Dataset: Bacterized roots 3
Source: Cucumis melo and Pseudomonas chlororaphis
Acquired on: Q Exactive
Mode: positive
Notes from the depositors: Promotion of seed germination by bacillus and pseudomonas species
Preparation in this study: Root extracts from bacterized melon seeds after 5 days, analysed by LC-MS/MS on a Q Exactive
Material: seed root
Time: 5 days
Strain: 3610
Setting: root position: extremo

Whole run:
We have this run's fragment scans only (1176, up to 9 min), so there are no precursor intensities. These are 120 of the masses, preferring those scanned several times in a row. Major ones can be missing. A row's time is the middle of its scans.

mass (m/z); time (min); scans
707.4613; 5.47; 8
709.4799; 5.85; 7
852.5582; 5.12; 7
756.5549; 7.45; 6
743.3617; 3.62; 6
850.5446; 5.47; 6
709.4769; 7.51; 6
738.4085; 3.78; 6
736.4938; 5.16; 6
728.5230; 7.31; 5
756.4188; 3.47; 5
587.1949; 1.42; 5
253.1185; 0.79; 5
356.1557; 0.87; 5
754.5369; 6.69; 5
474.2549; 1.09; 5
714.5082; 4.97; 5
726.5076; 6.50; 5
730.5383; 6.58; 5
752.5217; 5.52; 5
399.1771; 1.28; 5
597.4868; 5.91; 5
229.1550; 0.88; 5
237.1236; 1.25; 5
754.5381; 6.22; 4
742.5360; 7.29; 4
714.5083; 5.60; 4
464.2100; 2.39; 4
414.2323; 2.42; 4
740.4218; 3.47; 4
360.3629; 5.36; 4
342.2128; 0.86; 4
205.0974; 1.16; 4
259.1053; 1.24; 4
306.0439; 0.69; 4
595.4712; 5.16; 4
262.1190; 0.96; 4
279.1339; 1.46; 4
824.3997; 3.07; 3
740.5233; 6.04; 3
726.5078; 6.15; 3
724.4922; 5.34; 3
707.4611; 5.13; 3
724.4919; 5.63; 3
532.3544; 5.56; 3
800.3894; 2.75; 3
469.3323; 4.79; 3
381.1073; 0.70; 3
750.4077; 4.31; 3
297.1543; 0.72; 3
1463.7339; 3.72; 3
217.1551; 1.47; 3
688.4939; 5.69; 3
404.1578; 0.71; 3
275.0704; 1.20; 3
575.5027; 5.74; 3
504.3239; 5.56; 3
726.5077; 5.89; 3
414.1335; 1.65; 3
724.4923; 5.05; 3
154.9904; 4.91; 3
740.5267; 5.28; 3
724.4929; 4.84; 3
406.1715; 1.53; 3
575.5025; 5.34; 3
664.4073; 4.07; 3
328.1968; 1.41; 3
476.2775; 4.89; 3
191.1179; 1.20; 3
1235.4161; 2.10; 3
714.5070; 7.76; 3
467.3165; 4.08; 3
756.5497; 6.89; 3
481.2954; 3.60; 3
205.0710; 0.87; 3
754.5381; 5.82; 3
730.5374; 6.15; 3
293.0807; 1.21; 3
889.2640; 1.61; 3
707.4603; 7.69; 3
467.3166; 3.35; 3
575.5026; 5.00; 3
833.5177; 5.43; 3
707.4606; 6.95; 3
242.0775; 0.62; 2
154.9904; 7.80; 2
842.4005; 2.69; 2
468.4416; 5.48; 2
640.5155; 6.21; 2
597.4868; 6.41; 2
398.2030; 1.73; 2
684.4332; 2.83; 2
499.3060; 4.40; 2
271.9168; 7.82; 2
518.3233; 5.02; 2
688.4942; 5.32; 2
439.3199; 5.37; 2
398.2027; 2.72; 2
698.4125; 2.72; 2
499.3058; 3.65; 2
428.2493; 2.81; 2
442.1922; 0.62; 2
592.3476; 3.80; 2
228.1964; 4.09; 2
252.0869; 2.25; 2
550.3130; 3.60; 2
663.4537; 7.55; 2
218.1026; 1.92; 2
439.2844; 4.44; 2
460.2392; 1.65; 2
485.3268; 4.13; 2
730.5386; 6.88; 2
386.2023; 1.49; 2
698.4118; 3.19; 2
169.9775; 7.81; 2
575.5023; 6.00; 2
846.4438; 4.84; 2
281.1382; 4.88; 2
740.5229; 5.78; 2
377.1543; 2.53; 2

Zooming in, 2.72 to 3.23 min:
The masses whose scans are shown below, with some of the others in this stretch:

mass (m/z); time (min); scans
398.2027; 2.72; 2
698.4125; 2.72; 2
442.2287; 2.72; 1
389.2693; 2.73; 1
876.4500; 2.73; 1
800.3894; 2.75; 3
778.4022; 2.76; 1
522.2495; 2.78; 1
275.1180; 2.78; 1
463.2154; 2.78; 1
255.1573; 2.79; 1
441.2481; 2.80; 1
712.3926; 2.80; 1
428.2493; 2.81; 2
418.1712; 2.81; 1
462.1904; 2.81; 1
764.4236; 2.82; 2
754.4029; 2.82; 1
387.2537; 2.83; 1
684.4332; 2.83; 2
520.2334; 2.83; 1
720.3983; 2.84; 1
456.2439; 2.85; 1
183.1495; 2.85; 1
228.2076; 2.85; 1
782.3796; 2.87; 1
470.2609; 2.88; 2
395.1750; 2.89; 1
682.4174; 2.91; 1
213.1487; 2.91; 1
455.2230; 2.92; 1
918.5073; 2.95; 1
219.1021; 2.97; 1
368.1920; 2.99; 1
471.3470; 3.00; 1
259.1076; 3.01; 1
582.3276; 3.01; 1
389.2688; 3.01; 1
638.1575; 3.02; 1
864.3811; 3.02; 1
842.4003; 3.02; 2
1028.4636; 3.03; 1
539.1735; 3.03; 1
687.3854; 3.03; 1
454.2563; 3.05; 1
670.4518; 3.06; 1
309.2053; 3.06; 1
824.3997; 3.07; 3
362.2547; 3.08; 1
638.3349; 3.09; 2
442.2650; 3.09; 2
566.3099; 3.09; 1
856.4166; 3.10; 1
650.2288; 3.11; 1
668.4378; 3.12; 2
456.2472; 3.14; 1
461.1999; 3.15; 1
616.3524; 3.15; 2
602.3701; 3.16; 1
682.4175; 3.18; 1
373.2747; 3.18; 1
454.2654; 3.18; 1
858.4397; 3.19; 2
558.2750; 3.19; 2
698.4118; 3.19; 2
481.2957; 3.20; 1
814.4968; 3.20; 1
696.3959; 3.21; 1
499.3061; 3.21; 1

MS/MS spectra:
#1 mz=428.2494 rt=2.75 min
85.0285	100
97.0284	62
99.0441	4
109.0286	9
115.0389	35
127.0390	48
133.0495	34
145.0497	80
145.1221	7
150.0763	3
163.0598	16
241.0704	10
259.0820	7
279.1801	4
C18H38NO10+; most likely C18H34O10 as [M+NH4]+. No structure assigned. Estimated probability 1.00. Likely class: Fatty Acyls.
Assigned peaks:
m/z 163.0598 C6H11O5+
m/z 145.1221 C8H17O2+
m/z 145.0497 C6H9O4+
m/z 133.0495 C5H9O4+
m/z 127.0390 C6H7O3+
m/z 115.0389 C5H7O3+
m/z 109.0286 C6H5O2+
m/z 97.0284 C5H5O2+
m/z 85.0285 C4H5O2+

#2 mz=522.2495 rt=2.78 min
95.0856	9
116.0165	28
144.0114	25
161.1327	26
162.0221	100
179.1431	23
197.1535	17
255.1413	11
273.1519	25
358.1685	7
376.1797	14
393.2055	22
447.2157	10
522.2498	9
C22H40N3O9S+; most likely C22H39N3O9S as [M+H]+. No structure assigned. Estimated probability 0.99. Likely class: Carboxylic acids and derivatives.
Assigned peaks:
m/z 522.2498 C22H40N3O9S+ precursor
m/z 447.2157 C20H35N2O7S+
m/z 393.2055 C17H33N2O6S+
m/z 376.1797 C17H30NO6S+
m/z 358.1685 C17H28NO5S+
m/z 273.1519 C14H25O3S+
m/z 255.1413 C14H23O2S+
m/z 197.1535 C12H21O2+
m/z 179.1431 C12H19O+
m/z 162.0221 C5H8NO3S+
m/z 161.1327 C12H17+
m/z 144.0114 C5H6NO2S+
m/z 116.0165 C4H6NOS+
m/z 95.0856 C7H11+
Possible structures for C22H39N3O9S [M+H]+ (probability):
NC(CCC(=O)NC(CSC(CCCCCCCCCO)CC(=O)O)C(=O)NCC(=O)O)C(=O)O (in silico), p=0.17
none of these, p=0.83

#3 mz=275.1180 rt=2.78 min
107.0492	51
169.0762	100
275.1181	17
C18H15N2O+; most likely C18H14N2O as [M+H]+. No structure assigned. Estimated probability 0.88.
Assigned peaks:
m/z 275.1181 C18H15N2O+ precursor
m/z 169.0762 C11H9N2+
m/z 107.0492 C7H7O+

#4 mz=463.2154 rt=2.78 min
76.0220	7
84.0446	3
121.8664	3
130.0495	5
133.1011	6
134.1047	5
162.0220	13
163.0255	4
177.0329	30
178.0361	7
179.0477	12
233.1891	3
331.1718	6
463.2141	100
C19H36NaO11+; most likely C19H36O11 as [M+Na]+. No structure assigned. Another ion of the same compound would help confirm this. Estimated probability 0.90.
Assigned peaks:
m/z 463.2141 C19H36NaO11+ precursor
m/z 331.1718 C14H28NaO7+
m/z 233.1891 C16H25O+
m/z 133.1011 C10H13+

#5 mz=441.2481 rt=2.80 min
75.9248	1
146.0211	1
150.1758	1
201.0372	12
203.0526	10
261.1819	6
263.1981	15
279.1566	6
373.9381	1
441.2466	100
C21H38NaO8+; most likely C21H38O8 as [M+Na]+. No structure assigned. Estimated probability 0.98.
Assigned peaks:
m/z 441.2466 C21H38NaO8+ precursor
m/z 279.1566 C14H24NaO4+
m/z 263.1981 C15H28NaO2+
m/z 261.1819 C15H26NaO2+
m/z 203.0526 C6H12NaO6+
m/z 201.0372 C6H10NaO6+

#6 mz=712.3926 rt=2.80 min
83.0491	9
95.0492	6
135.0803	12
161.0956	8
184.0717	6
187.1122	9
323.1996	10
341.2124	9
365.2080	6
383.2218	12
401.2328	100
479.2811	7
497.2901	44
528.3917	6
C36H58NO13+; most likely C36H54O13 as [M+NH4]+. No structure assigned. Estimated probability 0.95. Likely class: Steroids and steroid derivatives.
Assigned peaks:
m/z 528.3917 C29H54NO7+
m/z 401.2328 C24H33O5+
m/z 383.2218 C24H31O4+
m/z 341.2124 C22H29O3+
m/z 323.1996 C22H27O2+
m/z 187.1122 C13H15O+
m/z 161.0956 C11H13O+
m/z 135.0803 C9H11O+
m/z 95.0492 C6H7O+
m/z 83.0491 C5H7O+

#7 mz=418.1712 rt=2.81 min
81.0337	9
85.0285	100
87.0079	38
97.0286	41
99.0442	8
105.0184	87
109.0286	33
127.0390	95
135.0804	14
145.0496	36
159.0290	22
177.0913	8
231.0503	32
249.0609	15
Level 3: related to the [M+NH4]+ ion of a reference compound, Cc1cc(OC2OC(COC(=O)CC(=O)O)C(O)C(O)C2O)c(C(C)C)cc1O, with -CH2 (-14.0157 Da). Formula C18H24O10, [M+NH4]+. Probably one CH2 fewer (demethylated form or lower homolog); the site is not known. Treat the relationship as a lead only.
Assigned peaks:
m/z 231.0503 C9H11O7+
m/z 177.0913 C11H13O2+
m/z 159.0290 C6H7O5+
m/z 145.0496 C6H9O4+
m/z 135.0804 C9H11O+
m/z 127.0390 C6H7O3+
m/z 109.0286 C6H5O2+
m/z 105.0184 C3H5O4+
m/z 99.0442 C5H7O2+
m/z 97.0286 C5H5O2+
m/z 87.0079 C3H3O3+
m/z 85.0285 C4H5O2+
m/z 81.0337 C5H5O+

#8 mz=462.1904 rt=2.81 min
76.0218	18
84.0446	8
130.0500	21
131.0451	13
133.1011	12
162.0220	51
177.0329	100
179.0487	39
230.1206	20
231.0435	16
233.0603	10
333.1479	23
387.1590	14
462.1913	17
C19H32N3O8S+; most likely C19H31N3O8S as [M+H]+. No structure assigned. Estimated probability 0.87. Likely class: Carboxylic acids and derivatives.
Assigned peaks:
m/z 462.1913 C19H32N3O8S+ precursor
m/z 387.1590 C17H27N2O6S+
m/z 333.1479 C14H25N2O5S+
m/z 230.1206 C11H20NO2S+
m/z 162.0220 C5H8NO3S+
m/z 133.1011 C10H13+
m/z 131.0451 C4H7N2O3+
m/z 130.0500 C5H8NO3+
m/z 84.0446 C4H6NO+
m/z 76.0218 C2H6NS+

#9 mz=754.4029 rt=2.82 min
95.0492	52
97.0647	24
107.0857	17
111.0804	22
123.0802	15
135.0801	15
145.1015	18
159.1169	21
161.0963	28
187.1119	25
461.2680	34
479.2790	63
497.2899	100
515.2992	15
Tentative composition C38H60NO14+. Estimated probability 0.76.
Assigned peaks:
m/z 515.2992 C30H43O7+
m/z 497.2899 C30H41O6+
m/z 187.1119 C13H15O+
m/z 161.0963 C11H13O+
m/z 159.1169 C12H15+
m/z 145.1015 C11H13+
m/z 135.0801 C9H11O+
m/z 123.0802 C8H11O+
m/z 111.0804 C7H11O+
m/z 107.0857 C8H11+
m/z 97.0647 C6H9O+
m/z 95.0492 C6H7O+

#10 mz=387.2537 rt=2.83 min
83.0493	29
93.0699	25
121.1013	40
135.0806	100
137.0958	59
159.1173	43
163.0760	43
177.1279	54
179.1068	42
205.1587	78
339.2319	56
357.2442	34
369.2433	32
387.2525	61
Ion formula C24H35O4+; adduct and structure open. Estimated probability 0.99.
Assigned peaks:
m/z 387.2525 C24H35O4+ precursor
m/z 369.2433 C24H33O3+
m/z 357.2442 C23H33O3+
m/z 339.2319 C23H31O2+
m/z 205.1587 C14H21O+
m/z 179.1068 C11H15O2+
m/z 177.1279 C12H17O+
m/z 163.0760 C10H11O2+
m/z 159.1173 C12H15+
m/z 137.0958 C9H13O+
m/z 135.0806 C9H11O+
m/z 121.1013 C9H13+
m/z 93.0699 C7H9+
m/z 83.0493 C5H7O+

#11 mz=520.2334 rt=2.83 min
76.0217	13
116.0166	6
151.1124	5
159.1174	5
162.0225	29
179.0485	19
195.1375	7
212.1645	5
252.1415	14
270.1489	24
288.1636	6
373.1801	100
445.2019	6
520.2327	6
C22H38N3O9S+; most likely C22H37N3O9S as [M+H]+. No structure assigned. Estimated probability 0.93. Likely class: Carboxylic acids and derivatives.
Assigned peaks:
m/z 520.2327 C22H38N3O9S+ precursor
m/z 445.2019 C20H33N2O7S+
m/z 373.1801 C17H29N2O5S+
m/z 288.1636 C14H26NO3S+
m/z 252.1415 C14H22NOS+
m/z 212.1645 C12H22NO2+
m/z 195.1375 C12H19O2+
m/z 162.0225 C5H8NO3S+
m/z 159.1174 C12H15+
m/z 151.1124 C10H15O+
m/z 116.0166 C4H6NOS+
m/z 76.0217 C2H6NS+

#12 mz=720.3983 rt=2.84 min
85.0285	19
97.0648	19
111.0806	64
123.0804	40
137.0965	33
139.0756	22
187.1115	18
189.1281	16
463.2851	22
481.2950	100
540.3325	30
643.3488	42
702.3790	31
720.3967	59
Tentative composition C38H58NO12+. Estimated probability 0.78. Likely class: Steroids and steroid derivatives.
Assigned peaks:
m/z 720.3967 C38H58NO12+ precursor
m/z 643.3488 C36H51O10+
m/z 540.3325 C32H46NO6+
m/z 481.2950 C30H41O5+
m/z 463.2851 C30H39O4+
m/z 189.1281 C13H17O+
m/z 187.1115 C13H15O+
m/z 139.0756 C8H11O2+
m/z 137.0965 C9H13O+
m/z 123.0804 C8H11O+
m/z 111.0806 C7H11O+
m/z 97.0648 C6H9O+
m/z 85.0285 C4H5O2+

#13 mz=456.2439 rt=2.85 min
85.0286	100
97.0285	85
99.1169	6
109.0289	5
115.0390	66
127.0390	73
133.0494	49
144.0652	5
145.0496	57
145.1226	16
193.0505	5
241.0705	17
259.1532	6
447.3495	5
C19H38NO11+; most likely C19H34O11 as [M+NH4]+. No structure assigned. Estimated probability 0.98.
Assigned peaks:
m/z 259.1532 C13H23O5+
m/z 241.0705 C11H13O6+
m/z 193.0505 C10H9O4+
m/z 145.1226 C8H17O2+
m/z 145.0496 C6H9O4+
m/z 133.0494 C5H9O4+
m/z 127.0390 C6H7O3+
m/z 115.0390 C5H7O3+
m/z 109.0289 C6H5O2+
m/z 99.1169 C7H15+
m/z 97.0285 C5H5O2+
m/z 85.0286 C4H5O2+

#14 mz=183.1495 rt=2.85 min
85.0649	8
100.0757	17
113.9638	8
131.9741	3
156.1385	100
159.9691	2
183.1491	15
C10H19N2O+; most likely C10H18N2O as [M+H]+. No structure assigned. Estimated probability 0.95.
Assigned peaks:
m/z 183.1491 C10H19N2O+ precursor
m/z 156.1385 C9H18NO+
m/z 100.0757 C5H10NO+
m/z 85.0649 C5H9O+

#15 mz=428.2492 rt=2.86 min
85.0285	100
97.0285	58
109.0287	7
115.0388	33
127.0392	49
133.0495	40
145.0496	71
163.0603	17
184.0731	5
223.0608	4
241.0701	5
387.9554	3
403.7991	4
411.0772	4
C18H38NO10+; most likely C18H34O10 as [M+NH4]+. No structure assigned. Estimated probability 1.00. Likely class: Fatty Acyls.
Assigned peaks:
m/z 163.0603 C6H11O5+
m/z 145.0496 C6H9O4+
m/z 133.0495 C5H9O4+
m/z 127.0392 C6H7O3+
m/z 115.0388 C5H7O3+
m/z 109.0287 C6H5O2+
m/z 97.0285 C5H5O2+
m/z 85.0285 C4H5O2+

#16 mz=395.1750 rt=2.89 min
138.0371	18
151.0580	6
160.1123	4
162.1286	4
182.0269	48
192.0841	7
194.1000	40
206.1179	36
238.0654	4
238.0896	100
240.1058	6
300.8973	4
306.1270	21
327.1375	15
Ranked ion formulas (unconfirmed): C18H27N4O4S+, score 0.37. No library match.

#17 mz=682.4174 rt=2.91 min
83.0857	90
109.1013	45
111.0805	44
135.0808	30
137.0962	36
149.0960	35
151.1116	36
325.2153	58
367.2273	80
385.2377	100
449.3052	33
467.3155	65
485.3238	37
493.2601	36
C36H60NO11+; most likely C36H56O11 as [M+NH4]+. No structure assigned. Estimated probability 0.92. Likely class: Steroids and steroid derivatives. A better scan would help confirm this.
Assigned peaks:
m/z 385.2377 C24H33O4+
m/z 367.2273 C24H31O3+
m/z 325.2153 C22H29O2+
m/z 151.1116 C10H15O+
m/z 149.0960 C10H13O+
m/z 137.0962 C9H13O+
m/z 135.0808 C9H11O+
m/z 111.0805 C7H11O+
m/z 109.1013 C8H13+
m/z 83.0857 C6H11+

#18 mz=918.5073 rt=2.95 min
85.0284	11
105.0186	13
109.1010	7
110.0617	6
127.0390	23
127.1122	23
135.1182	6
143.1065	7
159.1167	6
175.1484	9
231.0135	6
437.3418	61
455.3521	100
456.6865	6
Low-mass fragments fit 159.1167 C12H15+, 143.1065 C8H15O2+, 127.1122 C8H15O+, 127.0390 C6H7O3+, 109.1010 C8H13+, 105.0186 C3H5O4+, 85.0284 C4H5O2+. No formula scored well. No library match.

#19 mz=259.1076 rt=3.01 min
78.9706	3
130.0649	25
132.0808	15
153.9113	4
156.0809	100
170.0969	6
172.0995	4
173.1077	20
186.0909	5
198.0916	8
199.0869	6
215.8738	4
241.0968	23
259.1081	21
C14H15N2O3+; most likely C14H14N2O3 as [M+H]+. No structure assigned. Estimated probability 0.77.
Assigned peaks:
m/z 259.1081 C14H15N2O3+ precursor
m/z 241.0968 C14H13N2O2+
m/z 199.0869 C12H11N2O+
m/z 198.0916 C13H12NO+
m/z 186.0909 C12H12NO+
m/z 173.1077 C11H13N2+
m/z 170.0969 C12H12N+
m/z 156.0809 C11H10N+
m/z 132.0808 C9H10N+
m/z 130.0649 C9H8N+
Possible structures for C14H14N2O3 [M+H]+ (probability):
O=C(O)CC(=O)N1CCc2c([nH]c3ccccc23)C1 (in silico), p=0.11
4-(1H-indol-3-yl)-2-oxopiperidine-3-carboxylic acid, O=C(O)C1C(=O)NCCC1c1c[nH]c2ccccc12, p=0.05
4-(1-methylindol-3-yl)-2-oxopyrrolidine-3-carboxylic acid, Cn1cc(C2CNC(=O)C2C(=O)O)c2ccccc21, p=0.04
none of these, p=0.80

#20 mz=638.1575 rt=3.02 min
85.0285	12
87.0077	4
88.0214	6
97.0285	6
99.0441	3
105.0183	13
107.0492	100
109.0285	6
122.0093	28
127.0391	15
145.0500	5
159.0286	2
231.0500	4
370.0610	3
Low-mass fragments fit 127.0391 C6H7O3+, 109.0285 C6H5O2+, 107.0492 C7H7O+, 105.0183 C3H5O4+, 97.0285 C5H5O2+, 85.0285 C4H5O2+. Ranked ion formulas (unconfirmed): C25H36NO14S2+, score 0.09. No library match.

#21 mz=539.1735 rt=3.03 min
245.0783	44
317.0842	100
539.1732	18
C23H32NaO13+; most likely C23H32O13 as [M+Na]+. No structure assigned. Estimated probability 1.00.
Assigned peaks:
m/z 539.1732 C23H32NaO13+ precursor
m/z 317.0842 C11H18NaO9+
m/z 245.0783 C12H14NaO4+

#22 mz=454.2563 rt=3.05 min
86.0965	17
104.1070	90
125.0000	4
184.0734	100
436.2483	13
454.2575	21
C20H41NO8P+; most likely C20H40NO8P as [M+H]+. No structure assigned. Estimated probability 0.95. Likely class: Glycerophospholipids.
Assigned peaks:
m/z 454.2575 C20H41NO8P+ precursor
m/z 184.0734 C5H15NO4P+
m/z 104.1070 C5H14NO+
m/z 86.0965 C5H12N+

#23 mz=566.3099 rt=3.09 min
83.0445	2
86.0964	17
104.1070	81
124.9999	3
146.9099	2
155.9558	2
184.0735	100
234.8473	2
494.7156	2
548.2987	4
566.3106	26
Tentative composition C26H49NO10P+. Estimated probability 0.63.
Assigned peaks:
m/z 566.3106 C26H49NO10P+ precursor
m/z 548.2987 C26H47NO9P+
m/z 184.0735 C5H15NO4P+
m/z 104.1070 C5H14NO+
m/z 86.0964 C5H12N+

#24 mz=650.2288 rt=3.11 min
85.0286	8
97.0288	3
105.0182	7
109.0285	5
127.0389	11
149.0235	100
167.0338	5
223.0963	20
Ranked ion formulas (unconfirmed): C27H40NO17+, score 0.87. The first would be C27H36O17 as [M+NH4]+. Assuming C27H40NO17+: peaks explained: 223.0963 C12H15O4+, 167.0338 C8H7O4+, 149.0235 C8H5O3+, 127.0389 C6H7O3+, 109.0285 C6H5O2+, 105.0182 C3H5O4+, 85.0286 C4H5O2+. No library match.

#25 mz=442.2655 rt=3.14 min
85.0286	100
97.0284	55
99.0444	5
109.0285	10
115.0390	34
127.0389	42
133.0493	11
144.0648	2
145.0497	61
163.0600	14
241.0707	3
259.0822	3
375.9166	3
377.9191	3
[M+NH4]+ of C19H36O10: CCCCCCCCOC1OC(COC2OCC(O)C(O)C2O)C(O)C(O)C1O, or an isomer much like it. Estimated probability 0.96. Likely class: Fatty Acyls.
Assigned peaks:
m/z 163.0600 C6H11O5+
m/z 145.0497 C6H9O4+
m/z 133.0493 C5H9O4+
m/z 127.0389 C6H7O3+
m/z 115.0390 C5H7O3+
m/z 109.0285 C6H5O2+
m/z 99.0444 C5H7O2+
m/z 97.0284 C5H5O2+
m/z 85.0286 C4H5O2+
Possible structures for C19H36O10 [M+NH4]+ (probability):
CCCCCCCCOC1OC(COC2OCC(O)C(O)C2O)C(O)C(O)C1O, p=0.14
none of these, p=0.86

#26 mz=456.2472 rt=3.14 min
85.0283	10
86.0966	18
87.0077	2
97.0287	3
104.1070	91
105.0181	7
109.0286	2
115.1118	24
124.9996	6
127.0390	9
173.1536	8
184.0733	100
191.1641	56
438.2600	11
Low-mass fragments fit 173.1536 C10H21O2+, 127.0390 C6H7O3+, 115.1118 C7H15O+, 105.0181 C3H5O4+, 104.1070 C5H14NO+, 86.0966 C5H12N+, 85.0283 C4H5O2+. Often a marker: 104.1070 (choline); isomers are possible. Ranked ion formulas (unconfirmed): C23H35N3NaO5+, score 0.14. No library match.

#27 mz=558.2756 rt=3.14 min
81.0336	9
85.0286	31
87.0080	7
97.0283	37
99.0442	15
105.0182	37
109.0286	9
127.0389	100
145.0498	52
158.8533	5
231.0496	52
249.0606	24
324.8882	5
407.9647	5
C23H44NO14+; most likely C23H40O14 as [M+NH4]+. No structure assigned. Estimated probability 0.96.
Assigned peaks:
m/z 249.0606 C9H13O8+
m/z 231.0496 C9H11O7+
m/z 145.0498 C6H9O4+
m/z 127.0389 C6H7O3+
m/z 109.0286 C6H5O2+
m/z 105.0182 C3H5O4+
m/z 99.0442 C5H7O2+
m/z 97.0283 C5H5O2+
m/z 87.0080 C3H3O3+
m/z 85.0286 C4H5O2+
m/z 81.0336 C5H5O+

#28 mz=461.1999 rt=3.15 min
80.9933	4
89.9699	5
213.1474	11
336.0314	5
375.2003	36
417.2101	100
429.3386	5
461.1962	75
Precursor loses CO2 to 417.2101, C3H2O3 to 375.2003. No formula scored well. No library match.

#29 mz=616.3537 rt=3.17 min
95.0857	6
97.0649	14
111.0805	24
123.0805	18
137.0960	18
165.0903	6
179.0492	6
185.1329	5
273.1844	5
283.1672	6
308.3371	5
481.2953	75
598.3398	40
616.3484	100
Formula only (level 4): C38H44F3N3O, [M+H]+.
Assigned peaks:
m/z 616.3484 C38H45F3N3O+ precursor
m/z 598.3398 C38H43F3N3+
m/z 481.2953 C31H38F3N+•
m/z 283.1672 C17H22F3+
m/z 179.0492 C13H7O+
m/z 137.0960 C9H13O+
m/z 123.0805 C8H11O+
m/z 111.0805 C7H11O+
m/z 97.0649 C6H9O+
m/z 95.0857 C7H11+

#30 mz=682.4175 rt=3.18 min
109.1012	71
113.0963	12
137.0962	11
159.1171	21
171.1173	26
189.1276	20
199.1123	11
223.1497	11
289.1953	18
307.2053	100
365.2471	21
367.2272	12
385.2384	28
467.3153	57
C36H60NO11+; most likely C36H56O11 as [M+NH4]+. No structure assigned. Estimated probability 0.95. Likely class: Steroids and steroid derivatives.
Assigned peaks:
m/z 385.2384 C24H33O4+
m/z 367.2272 C24H31O3+
m/z 365.2471 C25H33O2+
m/z 307.2053 C22H27O+
m/z 289.1953 C22H25+
m/z 199.1123 C14H15O+
m/z 189.1276 C13H17O+
m/z 171.1173 C13H15+
m/z 159.1171 C12H15+
m/z 137.0962 C9H13O+
m/z 113.0963 C7H13O+
m/z 109.1012 C8H13+

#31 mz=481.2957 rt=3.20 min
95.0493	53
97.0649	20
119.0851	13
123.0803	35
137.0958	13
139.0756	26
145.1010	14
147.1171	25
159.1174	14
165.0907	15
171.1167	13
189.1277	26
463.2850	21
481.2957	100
Ion formula C30H41O5+; adduct and structure open. Estimated probability 1.00. Likely class: Steroids and steroid derivatives.
Assigned peaks:
m/z 481.2957 C30H41O5+ precursor
m/z 463.2850 C30H39O4+
m/z 189.1277 C13H17O+
m/z 171.1167 C13H15+
m/z 165.0907 C10H13O2+
m/z 159.1174 C12H15+
m/z 147.1171 C11H15+
m/z 145.1010 C11H13+
m/z 139.0756 C8H11O2+
m/z 137.0958 C9H13O+
m/z 123.0803 C8H11O+
m/z 119.0851 C9H11+
m/z 97.0649 C6H9O+
m/z 95.0493 C6H7O+

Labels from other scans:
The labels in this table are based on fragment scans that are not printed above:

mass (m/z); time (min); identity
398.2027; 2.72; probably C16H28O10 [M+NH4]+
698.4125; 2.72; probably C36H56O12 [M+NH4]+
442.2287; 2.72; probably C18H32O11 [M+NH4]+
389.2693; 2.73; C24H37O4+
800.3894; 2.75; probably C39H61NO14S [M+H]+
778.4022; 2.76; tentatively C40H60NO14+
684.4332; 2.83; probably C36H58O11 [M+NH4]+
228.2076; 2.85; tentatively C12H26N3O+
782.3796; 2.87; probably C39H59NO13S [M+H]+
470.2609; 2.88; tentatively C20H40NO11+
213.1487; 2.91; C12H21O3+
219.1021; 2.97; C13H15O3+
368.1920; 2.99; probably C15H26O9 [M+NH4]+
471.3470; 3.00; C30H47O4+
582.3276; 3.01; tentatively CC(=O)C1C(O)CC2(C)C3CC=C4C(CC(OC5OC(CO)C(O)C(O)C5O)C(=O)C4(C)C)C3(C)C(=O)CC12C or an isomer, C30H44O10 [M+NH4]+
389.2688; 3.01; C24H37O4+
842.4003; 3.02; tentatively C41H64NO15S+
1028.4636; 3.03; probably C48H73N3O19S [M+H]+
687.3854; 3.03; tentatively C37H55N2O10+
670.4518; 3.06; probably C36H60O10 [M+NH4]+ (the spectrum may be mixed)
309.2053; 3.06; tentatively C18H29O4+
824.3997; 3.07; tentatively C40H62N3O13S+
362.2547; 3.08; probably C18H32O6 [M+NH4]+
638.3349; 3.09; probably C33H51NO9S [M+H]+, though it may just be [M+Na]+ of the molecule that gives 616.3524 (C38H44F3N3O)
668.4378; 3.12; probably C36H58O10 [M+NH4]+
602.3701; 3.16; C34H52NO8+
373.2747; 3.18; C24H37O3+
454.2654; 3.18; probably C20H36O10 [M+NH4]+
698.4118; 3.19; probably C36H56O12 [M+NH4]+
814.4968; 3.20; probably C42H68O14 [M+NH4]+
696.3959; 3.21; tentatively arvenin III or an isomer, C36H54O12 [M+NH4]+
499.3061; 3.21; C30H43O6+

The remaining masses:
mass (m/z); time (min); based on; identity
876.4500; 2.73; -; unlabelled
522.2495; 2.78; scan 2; probably C22H39N3O9S [M+H]+
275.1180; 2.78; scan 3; probably C18H14N2O [M+H]+
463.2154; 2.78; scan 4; probably C19H36O11 [M+Na]+
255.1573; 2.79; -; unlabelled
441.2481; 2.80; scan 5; probably C21H38O8 [M+Na]+
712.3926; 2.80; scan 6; probably C36H54O13 [M+NH4]+
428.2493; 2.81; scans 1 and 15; probably C18H34O10 [M+NH4]+
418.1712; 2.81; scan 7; probably C18H24O10 [M+NH4]+
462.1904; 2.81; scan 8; probably C19H31N3O8S [M+H]+
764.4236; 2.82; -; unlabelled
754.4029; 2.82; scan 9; tentatively C38H60NO14+
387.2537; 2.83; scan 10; C24H35O4+
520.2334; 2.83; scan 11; probably C22H37N3O9S [M+H]+
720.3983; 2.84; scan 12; tentatively C38H58NO12+
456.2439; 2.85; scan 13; probably C19H34O11 [M+NH4]+
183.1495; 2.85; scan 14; probably C10H18N2O [M+H]+
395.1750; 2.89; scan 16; unlabelled
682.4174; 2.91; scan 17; probably C36H56O11 [M+NH4]+
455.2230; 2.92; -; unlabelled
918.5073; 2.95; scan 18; unlabelled
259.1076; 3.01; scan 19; probably C14H14N2O3 [M+H]+
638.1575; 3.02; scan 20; unlabelled
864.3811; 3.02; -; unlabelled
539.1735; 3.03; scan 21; probably C23H32O13 [M+Na]+
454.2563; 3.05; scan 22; probably C20H40NO8P [M+H]+
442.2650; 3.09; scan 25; CCCCCCCCOC1OC(COC2OCC(O)C(O)C2O)C(O)C(O)C1O or an isomer, C19H36O10 [M+NH4]+
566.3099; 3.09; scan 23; tentatively C26H49NO10P+
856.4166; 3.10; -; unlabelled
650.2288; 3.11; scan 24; unlabelled
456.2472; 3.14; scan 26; unlabelled
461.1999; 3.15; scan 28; unlabelled
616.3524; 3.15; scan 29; probably C38H44F3N3O [M+H]+
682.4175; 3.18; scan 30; probably C36H56O11 [M+NH4]+
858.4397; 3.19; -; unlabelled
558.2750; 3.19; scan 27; probably C23H40O14 [M+NH4]+
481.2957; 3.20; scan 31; C30H41O5+